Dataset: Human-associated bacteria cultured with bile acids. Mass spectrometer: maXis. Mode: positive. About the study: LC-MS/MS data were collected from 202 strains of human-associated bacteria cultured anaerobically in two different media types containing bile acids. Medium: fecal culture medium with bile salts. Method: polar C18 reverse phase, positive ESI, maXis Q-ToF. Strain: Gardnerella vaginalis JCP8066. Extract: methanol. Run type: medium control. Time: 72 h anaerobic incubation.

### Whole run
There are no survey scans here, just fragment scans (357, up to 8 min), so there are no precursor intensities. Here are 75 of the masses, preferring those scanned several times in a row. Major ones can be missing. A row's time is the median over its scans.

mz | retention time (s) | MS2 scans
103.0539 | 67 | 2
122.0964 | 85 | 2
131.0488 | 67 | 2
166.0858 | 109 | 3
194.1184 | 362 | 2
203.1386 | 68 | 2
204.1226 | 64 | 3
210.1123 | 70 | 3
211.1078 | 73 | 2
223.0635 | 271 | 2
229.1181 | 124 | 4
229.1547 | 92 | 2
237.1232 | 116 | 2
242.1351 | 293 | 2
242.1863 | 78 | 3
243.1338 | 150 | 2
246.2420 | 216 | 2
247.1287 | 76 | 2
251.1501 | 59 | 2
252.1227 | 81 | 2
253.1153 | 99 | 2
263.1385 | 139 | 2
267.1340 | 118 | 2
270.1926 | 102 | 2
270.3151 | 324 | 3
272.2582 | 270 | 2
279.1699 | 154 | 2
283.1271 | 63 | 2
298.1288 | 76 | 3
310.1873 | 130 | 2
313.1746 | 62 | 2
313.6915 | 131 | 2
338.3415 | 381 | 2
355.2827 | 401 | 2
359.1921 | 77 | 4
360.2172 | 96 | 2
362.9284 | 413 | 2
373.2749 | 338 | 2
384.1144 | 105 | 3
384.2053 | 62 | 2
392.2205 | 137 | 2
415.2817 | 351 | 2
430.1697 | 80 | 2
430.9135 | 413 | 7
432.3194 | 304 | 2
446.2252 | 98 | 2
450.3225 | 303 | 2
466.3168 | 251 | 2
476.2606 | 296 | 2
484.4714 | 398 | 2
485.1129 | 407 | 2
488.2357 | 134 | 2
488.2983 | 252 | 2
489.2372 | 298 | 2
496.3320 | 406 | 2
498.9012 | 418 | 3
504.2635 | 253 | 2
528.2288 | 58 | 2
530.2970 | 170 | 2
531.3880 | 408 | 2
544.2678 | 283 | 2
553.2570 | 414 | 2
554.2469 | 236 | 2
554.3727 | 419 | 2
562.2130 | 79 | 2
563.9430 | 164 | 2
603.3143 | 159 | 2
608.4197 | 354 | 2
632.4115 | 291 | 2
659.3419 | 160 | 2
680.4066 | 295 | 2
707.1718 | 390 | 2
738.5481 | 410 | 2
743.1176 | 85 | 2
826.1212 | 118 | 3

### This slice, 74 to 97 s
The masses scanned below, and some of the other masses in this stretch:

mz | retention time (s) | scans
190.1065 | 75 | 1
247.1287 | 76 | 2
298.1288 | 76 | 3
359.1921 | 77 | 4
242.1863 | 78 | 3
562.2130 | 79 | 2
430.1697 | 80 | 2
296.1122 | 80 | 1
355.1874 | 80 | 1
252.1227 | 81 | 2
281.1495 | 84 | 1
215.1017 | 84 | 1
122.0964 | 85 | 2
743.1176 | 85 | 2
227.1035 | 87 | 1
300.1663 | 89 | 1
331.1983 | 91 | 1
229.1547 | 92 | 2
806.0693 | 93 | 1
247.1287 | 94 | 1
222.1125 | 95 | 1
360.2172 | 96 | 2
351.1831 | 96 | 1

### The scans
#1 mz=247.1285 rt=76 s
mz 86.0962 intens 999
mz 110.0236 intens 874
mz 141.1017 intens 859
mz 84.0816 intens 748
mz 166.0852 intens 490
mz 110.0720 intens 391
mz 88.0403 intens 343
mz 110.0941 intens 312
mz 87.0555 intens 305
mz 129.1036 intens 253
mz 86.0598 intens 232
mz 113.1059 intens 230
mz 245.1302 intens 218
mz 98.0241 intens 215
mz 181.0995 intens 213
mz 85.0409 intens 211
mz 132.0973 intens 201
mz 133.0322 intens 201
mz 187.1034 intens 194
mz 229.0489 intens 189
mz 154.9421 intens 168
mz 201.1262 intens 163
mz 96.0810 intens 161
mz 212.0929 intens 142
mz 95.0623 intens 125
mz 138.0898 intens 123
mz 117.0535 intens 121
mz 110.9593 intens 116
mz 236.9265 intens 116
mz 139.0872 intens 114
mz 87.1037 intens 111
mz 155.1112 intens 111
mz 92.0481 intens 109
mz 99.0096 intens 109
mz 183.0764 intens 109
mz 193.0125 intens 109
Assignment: Ion formula C10H19N2O5+; adduct and structure open. A better scan would help confirm this.
Structure candidates for C10H18N2O5 [M+H]+, most likely first:
- aspartylleucine, CC(C)CC(NC(=O)C(N)CC(=O)O)C(=O)O 0.13
- Asp-Ile, CCC(C)C(NC(=O)C(N)CC(=O)O)C(=O)O 0.06
- Leu-Asp, CC(C)CC(N)C(=O)NC(CC(=O)O)C(=O)O 0.05
- not listed 0.76
Assigned peaks:
- m/z 212.0929 C10H14NO4+ loss of H2O + NH3
- m/z 183.0764 C8H11N2O3+
- m/z 141.1017 C7H13N2O+ loss of C3H6O4
- m/z 139.0872 C7H11N2O+ loss of C3H8O4
- m/z 110.0236 C5H4NO2+
- m/z 98.0241 C4H4NO2+ loss of C6H15NO3
- m/z 96.0810 C6H10N+ loss of C4H9NO5
- m/z 87.0555 C3H7N2O+ loss of C7H12O4
- m/z 86.0962 C5H12N+ loss of C5H7NO5
- m/z 86.0598 C4H8NO+ loss of C6H11NO4
- m/z 84.0816 C5H10N+ loss of C5H9NO5

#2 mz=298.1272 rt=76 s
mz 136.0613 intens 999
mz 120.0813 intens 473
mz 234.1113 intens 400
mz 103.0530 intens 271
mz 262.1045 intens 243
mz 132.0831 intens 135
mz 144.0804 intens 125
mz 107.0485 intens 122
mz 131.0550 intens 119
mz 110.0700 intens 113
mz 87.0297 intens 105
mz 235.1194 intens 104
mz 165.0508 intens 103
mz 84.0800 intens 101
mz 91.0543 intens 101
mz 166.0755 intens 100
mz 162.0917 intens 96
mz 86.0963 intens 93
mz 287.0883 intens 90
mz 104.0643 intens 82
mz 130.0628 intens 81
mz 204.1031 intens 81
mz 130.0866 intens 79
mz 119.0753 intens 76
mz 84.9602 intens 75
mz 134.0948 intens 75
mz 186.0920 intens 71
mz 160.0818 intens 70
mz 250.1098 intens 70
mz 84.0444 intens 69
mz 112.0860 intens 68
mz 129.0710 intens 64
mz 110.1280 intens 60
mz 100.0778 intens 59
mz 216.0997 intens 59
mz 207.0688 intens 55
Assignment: Likely formula C14H19NO6 ([M+H]+, ion C14H20NO6+).
Structure candidates for C14H19NO6 [M+H]+, most likely first:
- O=C(O)C(Cc1ccccc1)NCC1(O)OCC(O)C1O 0.38
- O=CC(O)C(O)C(O)CNC(Cc1ccccc1)C(=O)O (in silico) 0.03
- not listed 0.59
Assigned peaks:
- m/z 235.1194 C13H17NO3+•
- m/z 234.1113 C13H16NO3+ loss of CH2O2 + H2O
- m/z 204.1031 C12H14NO2+ loss of C2H6O4
- m/z 186.0920 C12H12NO+
- m/z 162.0917 C10H12NO+ loss of C4H8O5
- m/z 144.0804 C10H10N+ loss of C4H10O6
- m/z 136.0613 C4H10NO4+ loss of C10H10O2
- m/z 130.0866 C6H12NO2+ loss of C8H8O4
- m/z 120.0813 C8H10N+ loss of C6H10O6
- m/z 107.0485 C7H7O+ loss of C7H13NO5
- m/z 91.0543 C7H7+
- m/z 86.0963 C5H12N+
- m/z 84.0800 C5H10N+
- m/z 84.0444 C4H6NO+

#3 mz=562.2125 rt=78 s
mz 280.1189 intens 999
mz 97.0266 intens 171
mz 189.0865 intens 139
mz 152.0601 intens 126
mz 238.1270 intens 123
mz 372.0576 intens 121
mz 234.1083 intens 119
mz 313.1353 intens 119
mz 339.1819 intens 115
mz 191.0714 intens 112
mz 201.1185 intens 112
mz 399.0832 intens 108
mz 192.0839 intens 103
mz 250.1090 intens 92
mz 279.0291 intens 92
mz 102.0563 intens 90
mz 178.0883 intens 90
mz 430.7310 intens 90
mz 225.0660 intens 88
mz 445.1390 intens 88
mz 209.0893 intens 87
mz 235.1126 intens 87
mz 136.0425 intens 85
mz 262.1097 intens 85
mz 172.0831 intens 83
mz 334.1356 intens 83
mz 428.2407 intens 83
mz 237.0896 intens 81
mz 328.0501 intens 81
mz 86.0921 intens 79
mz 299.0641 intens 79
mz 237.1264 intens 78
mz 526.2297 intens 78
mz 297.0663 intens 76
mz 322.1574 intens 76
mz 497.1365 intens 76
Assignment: Best ion formula, uncertain: C24H36NO14+. A better scan would help confirm this.
Assigned peaks:
- m/z 372.0576 C14H14NO11+ loss of C10H22O3
- m/z 339.1819 C18H27O6+
- m/z 334.1356 C10H24NO11+
- m/z 328.0501 C9H14NO12+
- m/z 280.1189 C14H18NO5+
- m/z 237.1264 C17H17O+
- m/z 237.0896 C16H13O2+
- m/z 235.1126 C17H15O+
- m/z 191.0714 C11H11O3+

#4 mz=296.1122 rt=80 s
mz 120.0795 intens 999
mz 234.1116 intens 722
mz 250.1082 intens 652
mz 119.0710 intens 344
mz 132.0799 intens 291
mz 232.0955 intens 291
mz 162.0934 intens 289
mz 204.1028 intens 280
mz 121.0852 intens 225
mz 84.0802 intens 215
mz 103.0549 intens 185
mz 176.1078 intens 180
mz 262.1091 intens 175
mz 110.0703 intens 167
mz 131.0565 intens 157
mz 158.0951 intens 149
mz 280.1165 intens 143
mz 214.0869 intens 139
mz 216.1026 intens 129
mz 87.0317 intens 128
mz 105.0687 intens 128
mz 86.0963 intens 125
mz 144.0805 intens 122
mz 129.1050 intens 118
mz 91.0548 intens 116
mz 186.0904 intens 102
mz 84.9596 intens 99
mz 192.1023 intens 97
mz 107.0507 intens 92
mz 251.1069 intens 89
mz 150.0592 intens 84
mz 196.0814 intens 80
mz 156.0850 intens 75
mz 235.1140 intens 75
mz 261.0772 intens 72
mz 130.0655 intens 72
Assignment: Likely formula C14H17NO6 ([M+H]+, ion C14H18NO6+).
Structure candidates for C14H17NO6 [M+H]+, most likely first:
- 2-[[(1R)-1-carboxy-2-phenylethyl]amino]pentanedioic acid, O=C(O)CCC(NC(Cc1ccccc1)C(=O)O)C(=O)O 0.19
- not listed 0.81
Assigned peaks:
- m/z 261.0772 C14H13O5+ loss of H2O + NH3
- m/z 250.1082 C13H16NO4+ loss of CH2O2
- m/z 234.1116 C13H16NO3+ loss of CH2O3
- m/z 232.0955 C13H14NO3+ loss of CH2O2 + H2O
- m/z 216.1026 C13H14NO2+ loss of CH4O4
- m/z 214.0869 C13H12NO2+
- m/z 204.1028 C12H14NO2+ loss of C2H4O4
- m/z 196.0814 C6H14NO6+ loss of C8H4
- m/z 192.1023 C11H14NO2+ loss of C3H4O4
- m/z 186.0904 C12H12NO+ loss of C2H6O5
- m/z 176.1078 C11H14NO+ loss of C3H4O5
- m/z 144.0805 C10H10N+ loss of C4H8O6
- m/z 132.0799 C9H10N+ loss of C5H8O6
- m/z 130.0655 C9H8N+ loss of C5H10O6
- m/z 119.0710 C5H11O3+ loss of C9H7NO3
- m/z 103.0549 C8H7+ loss of C6H11NO6
- m/z 91.0548 C7H7+
- m/z 86.0963 C5H12N+
- m/z 84.0802 C5H10N+

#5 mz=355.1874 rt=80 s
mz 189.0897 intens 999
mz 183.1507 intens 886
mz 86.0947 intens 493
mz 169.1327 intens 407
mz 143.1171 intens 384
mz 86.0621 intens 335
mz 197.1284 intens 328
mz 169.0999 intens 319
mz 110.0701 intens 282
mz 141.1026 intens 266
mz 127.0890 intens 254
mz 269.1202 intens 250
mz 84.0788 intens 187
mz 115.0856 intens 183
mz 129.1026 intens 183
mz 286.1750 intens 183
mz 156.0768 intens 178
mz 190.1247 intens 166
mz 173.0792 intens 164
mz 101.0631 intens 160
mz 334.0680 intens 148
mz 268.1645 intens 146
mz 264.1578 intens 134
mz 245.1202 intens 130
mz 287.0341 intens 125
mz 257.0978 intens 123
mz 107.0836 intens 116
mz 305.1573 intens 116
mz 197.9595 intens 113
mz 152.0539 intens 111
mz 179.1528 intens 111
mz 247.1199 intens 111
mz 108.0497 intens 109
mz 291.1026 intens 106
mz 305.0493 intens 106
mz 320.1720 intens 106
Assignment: Small ions: 141.1026 C7H13N2O+, 129.1026 C6H13N2O+, 115.0856 C5H11N2O+. No confident formula. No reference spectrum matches.

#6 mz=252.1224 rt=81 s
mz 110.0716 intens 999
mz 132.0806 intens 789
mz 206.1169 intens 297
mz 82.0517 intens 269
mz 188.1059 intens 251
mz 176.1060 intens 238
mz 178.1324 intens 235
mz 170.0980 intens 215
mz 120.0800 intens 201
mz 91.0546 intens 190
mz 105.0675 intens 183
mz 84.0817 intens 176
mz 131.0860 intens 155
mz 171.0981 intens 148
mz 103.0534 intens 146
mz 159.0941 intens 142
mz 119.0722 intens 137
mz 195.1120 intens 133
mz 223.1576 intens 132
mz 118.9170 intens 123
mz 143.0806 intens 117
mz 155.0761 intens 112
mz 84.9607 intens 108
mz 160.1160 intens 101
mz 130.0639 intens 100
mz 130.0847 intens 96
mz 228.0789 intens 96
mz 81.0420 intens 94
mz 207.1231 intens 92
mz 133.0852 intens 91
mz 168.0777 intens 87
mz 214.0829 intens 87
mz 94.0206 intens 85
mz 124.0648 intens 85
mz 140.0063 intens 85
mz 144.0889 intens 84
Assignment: Likely formula C13H17NO4 ([M+H]+, ion C13H18NO4+).
Assigned peaks:
- m/z 206.1169 C12H16NO2+ loss of CH2O2
- m/z 188.1059 C12H14NO+ loss of CH2O2 + H2O
- m/z 176.1060 C11H14NO+ loss of C2H4O3
- m/z 132.0806 C9H10N+ loss of C4H8O4
- m/z 131.0860 C10H11+ loss of C3H7NO4
- m/z 120.0800 C8H10N+ loss of C5H8O4
- m/z 119.0722 C8H9N+•
- m/z 103.0534 C8H7+ loss of C5H11NO4
- m/z 91.0546 C7H7+ loss of C6H11NO4
- m/z 84.0817 C5H10N+ loss of C8H8O4

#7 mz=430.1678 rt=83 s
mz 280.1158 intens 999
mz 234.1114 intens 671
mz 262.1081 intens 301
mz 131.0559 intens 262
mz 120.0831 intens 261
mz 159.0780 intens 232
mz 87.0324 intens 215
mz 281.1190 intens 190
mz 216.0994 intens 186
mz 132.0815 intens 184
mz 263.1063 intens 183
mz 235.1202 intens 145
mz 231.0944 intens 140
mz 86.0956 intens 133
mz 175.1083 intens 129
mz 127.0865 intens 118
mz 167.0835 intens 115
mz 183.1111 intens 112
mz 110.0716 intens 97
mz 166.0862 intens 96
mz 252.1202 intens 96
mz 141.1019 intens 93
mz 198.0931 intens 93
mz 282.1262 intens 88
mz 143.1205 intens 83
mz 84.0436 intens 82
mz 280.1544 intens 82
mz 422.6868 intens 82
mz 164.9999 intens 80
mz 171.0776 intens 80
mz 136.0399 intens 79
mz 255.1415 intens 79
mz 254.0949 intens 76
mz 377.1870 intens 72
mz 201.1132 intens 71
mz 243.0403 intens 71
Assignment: Likely formula C19H27NO10 ([M+H]+, ion C19H28NO10+).
Assigned peaks:
- m/z 280.1544 C15H22NO4+ loss of C4H6O6
- m/z 263.1063 C18H15O2+
- m/z 262.1081 C14H16NO4+ loss of C5H12O6
- m/z 235.1202 C13H17NO3+•
- m/z 234.1114 C13H16NO3+ loss of C6H12O7
- m/z 201.1132 C10H17O4+
- m/z 166.0862 C9H12NO2+
- m/z 136.0399 C7H6NO2+
- m/z 132.0815 C9H10N+
- m/z 86.0956 C5H12N+
- m/z 84.0436 C4H6NO+

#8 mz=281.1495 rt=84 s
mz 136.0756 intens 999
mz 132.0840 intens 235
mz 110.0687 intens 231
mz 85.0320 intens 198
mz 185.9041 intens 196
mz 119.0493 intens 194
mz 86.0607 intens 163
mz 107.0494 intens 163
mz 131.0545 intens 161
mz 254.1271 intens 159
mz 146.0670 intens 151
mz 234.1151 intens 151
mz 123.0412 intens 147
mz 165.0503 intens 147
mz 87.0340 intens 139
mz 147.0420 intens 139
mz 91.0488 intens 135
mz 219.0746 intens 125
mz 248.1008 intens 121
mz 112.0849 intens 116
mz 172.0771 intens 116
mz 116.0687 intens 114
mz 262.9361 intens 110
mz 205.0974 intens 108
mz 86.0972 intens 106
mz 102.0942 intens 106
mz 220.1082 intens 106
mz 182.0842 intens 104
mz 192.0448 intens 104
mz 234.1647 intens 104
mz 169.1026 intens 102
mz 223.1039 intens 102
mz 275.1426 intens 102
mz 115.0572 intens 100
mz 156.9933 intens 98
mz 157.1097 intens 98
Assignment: Best ion formula, uncertain: C14H21N2O4+.

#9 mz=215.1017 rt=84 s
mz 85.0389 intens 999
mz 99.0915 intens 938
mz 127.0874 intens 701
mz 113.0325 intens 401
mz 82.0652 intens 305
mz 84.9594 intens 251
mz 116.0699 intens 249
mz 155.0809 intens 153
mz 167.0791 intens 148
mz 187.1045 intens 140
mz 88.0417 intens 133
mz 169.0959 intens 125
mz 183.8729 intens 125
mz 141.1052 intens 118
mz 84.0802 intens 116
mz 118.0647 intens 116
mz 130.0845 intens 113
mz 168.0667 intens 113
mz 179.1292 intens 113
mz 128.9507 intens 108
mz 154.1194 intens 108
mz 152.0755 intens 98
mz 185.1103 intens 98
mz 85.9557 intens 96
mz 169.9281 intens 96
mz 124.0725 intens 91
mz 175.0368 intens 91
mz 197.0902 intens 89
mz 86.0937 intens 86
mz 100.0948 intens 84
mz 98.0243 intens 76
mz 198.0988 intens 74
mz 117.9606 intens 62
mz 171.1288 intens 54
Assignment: Likely formula C9H14N2O4 ([M+H]+, ion C9H15N2O4+). A better scan would help confirm this.
Assigned peaks:
- m/z 155.0809 C7H11N2O2+ loss of C2H4O2
- m/z 127.0874 C6H11N2O+ loss of C3H4O3
- m/z 118.0647 C8H8N+
- m/z 116.0699 C5H10NO2+ loss of C4H5NO2
- m/z 99.0915 C5H11N2+ loss of C4H4O4
- m/z 98.0243 C4H4NO2+ loss of C5H11NO2
- m/z 85.0389 C3H5N2O+ loss of C6H10O3
- m/z 84.0802 C5H10N+ loss of C4H5NO4
- m/z 82.0652 C5H8N+ loss of C4H7NO4

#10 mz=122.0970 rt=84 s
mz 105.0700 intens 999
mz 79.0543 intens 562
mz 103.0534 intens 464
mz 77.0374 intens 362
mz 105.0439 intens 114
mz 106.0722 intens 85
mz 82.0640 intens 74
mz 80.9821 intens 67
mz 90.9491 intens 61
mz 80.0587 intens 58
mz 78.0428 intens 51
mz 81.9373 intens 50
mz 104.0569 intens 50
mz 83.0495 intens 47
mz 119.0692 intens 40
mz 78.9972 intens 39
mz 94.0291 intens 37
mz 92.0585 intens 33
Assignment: Mass differences fit NH3 to 105.0700. Small ions: 105.0700 C8H9+, 79.0543 C6H7+. Candidate ion formulas, none certain: C8H12N+ 0.31. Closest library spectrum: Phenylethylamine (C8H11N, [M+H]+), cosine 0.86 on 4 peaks; too weak to name it.

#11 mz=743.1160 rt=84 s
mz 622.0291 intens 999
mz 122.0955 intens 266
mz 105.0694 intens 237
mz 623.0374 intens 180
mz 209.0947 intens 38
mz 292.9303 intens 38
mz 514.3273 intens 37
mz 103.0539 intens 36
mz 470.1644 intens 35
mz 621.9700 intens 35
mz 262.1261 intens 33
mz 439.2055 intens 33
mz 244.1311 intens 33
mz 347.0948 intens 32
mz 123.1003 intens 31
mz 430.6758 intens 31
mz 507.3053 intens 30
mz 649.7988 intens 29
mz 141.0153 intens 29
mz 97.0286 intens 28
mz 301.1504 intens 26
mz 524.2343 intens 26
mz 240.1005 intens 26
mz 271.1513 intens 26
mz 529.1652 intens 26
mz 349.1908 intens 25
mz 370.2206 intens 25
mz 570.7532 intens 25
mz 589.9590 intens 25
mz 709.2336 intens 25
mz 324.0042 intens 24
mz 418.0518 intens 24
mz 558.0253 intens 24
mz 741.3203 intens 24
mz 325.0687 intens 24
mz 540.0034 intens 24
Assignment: Small ions: 122.0955 C8H12N+, 105.0694 C8H9+. No confident formula. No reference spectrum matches.

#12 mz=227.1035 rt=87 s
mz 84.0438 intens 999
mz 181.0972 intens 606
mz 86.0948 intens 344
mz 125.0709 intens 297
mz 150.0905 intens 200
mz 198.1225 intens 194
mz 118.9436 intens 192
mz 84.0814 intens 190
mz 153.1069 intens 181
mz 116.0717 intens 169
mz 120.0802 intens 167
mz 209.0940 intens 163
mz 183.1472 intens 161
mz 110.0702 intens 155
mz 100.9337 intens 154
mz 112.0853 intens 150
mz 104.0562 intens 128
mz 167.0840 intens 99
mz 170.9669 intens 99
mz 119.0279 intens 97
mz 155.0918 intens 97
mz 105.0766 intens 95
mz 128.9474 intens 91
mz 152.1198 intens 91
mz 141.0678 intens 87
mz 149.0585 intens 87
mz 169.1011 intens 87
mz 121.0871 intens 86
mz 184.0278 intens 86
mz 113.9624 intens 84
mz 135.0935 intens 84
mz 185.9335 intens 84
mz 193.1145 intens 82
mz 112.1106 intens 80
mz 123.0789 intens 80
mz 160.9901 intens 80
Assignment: Best ion formula, uncertain: C10H15N2O4+.
Assigned peaks:
- m/z 181.0972 C9H13N2O2+ loss of CH2O2
- m/z 150.0905 C9H12NO+ loss of CH3NO3
- m/z 125.0709 C6H9N2O+ loss of C4H6O3
- m/z 120.0802 C8H10N+ loss of C2H5NO4
- m/z 84.0814 C5H10N+ loss of C5H5NO4
- m/z 84.0438 C4H6NO+ loss of C6H9NO3

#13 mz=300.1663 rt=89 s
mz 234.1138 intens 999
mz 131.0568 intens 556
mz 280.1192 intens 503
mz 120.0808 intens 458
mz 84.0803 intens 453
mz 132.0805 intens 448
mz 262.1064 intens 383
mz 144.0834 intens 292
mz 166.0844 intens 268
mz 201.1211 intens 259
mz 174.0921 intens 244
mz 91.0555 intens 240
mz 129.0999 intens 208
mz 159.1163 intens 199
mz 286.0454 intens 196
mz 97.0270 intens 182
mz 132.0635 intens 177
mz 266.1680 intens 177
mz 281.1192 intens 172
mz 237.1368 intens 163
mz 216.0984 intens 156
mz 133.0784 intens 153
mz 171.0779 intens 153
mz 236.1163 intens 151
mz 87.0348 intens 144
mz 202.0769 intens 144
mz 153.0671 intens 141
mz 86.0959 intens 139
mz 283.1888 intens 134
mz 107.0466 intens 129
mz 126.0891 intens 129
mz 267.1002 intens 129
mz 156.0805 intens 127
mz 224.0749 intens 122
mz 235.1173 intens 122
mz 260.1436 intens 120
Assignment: Small ions: 159.1163 C12H15+, 132.0805 C9H10N+, 120.0808 C8H10N+, 86.0959 C5H12N+, 84.0803 C5H10N+. Often a marker: 120.0808 (phenylalanine immonium), 84.0803 (lysine or pipecolate immonium); isomers are possible. No confident formula. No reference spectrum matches.

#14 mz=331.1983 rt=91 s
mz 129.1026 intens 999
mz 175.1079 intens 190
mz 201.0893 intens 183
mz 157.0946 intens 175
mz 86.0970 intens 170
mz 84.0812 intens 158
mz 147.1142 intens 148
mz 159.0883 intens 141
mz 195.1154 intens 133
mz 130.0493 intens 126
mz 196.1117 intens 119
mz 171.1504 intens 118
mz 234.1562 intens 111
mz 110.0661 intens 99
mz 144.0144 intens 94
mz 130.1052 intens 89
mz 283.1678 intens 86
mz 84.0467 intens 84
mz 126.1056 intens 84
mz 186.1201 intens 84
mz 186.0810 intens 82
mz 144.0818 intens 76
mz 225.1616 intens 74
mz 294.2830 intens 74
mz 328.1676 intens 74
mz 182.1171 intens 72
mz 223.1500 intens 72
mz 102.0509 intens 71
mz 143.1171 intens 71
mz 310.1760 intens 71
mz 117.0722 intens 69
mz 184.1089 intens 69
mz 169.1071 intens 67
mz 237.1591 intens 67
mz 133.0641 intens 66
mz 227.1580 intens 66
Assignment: Likely formula C14H26N4O5 ([M+H]+, ion C14H27N4O5+). A better scan would help confirm this.
Assigned peaks:
- m/z 237.1591 C13H21N2O2+ loss of CH6N2O3
- m/z 201.0893 C11H11N3O+•
- m/z 184.1089 C8H14N3O2+ loss of C6H13NO3
- m/z 182.1171 C10H16NO2+ loss of C4H11N3O3
- m/z 175.1079 C7H15N2O3+ loss of C7H12N2O2
- m/z 159.0883 C5H11N4O2+ loss of C9H16O3
- m/z 143.1171 C7H15N2O+ loss of C7H12N2O4
- m/z 133.0641 C9H9O+
- m/z 130.0493 C5H8NO3+
- m/z 129.1026 C6H13N2O+
- m/z 86.0970 C5H12N+
- m/z 84.0812 C5H10N+

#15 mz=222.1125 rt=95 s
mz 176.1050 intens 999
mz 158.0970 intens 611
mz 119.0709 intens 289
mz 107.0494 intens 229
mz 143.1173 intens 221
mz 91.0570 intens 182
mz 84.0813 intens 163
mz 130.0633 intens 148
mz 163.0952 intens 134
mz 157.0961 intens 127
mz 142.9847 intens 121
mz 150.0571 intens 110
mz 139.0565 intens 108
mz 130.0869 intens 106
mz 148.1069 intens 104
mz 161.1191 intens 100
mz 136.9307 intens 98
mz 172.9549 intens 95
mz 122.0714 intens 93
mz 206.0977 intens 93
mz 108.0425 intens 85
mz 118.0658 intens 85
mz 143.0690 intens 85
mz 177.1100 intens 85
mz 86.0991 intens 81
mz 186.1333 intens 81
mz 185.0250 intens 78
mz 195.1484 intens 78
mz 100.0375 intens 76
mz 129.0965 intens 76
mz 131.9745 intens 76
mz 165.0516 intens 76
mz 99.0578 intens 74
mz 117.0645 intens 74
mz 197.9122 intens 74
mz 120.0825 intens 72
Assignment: Likely formula C12H15NO3 ([M+H]+, ion C12H16NO3+).

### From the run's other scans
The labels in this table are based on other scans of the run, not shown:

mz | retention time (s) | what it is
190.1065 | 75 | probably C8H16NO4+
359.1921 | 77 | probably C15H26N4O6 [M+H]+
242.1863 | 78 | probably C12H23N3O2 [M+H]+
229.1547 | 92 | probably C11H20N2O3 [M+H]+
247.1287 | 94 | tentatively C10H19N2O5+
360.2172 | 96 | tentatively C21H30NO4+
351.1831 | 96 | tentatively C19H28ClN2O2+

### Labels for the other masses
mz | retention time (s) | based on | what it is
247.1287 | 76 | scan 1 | probably C10H19N2O5+
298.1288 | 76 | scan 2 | probably C14H19NO6 [M+H]+
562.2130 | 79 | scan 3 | tentatively C24H36NO14+
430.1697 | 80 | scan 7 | probably C19H27NO10 [M+H]+
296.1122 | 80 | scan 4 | probably C14H17NO6 [M+H]+
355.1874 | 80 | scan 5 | unknown
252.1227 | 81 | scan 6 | probably C13H17NO4 [M+H]+
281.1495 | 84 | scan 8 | tentatively C14H21N2O4+
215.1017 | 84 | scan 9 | probably C9H14N2O4 [M+H]+
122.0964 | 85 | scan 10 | unknown
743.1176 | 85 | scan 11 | unknown
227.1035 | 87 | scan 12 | tentatively C10H15N2O4+
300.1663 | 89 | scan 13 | unknown
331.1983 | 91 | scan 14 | probably C14H26N4O5 [M+H]+
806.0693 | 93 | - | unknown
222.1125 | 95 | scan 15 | probably C12H15NO3 [M+H]+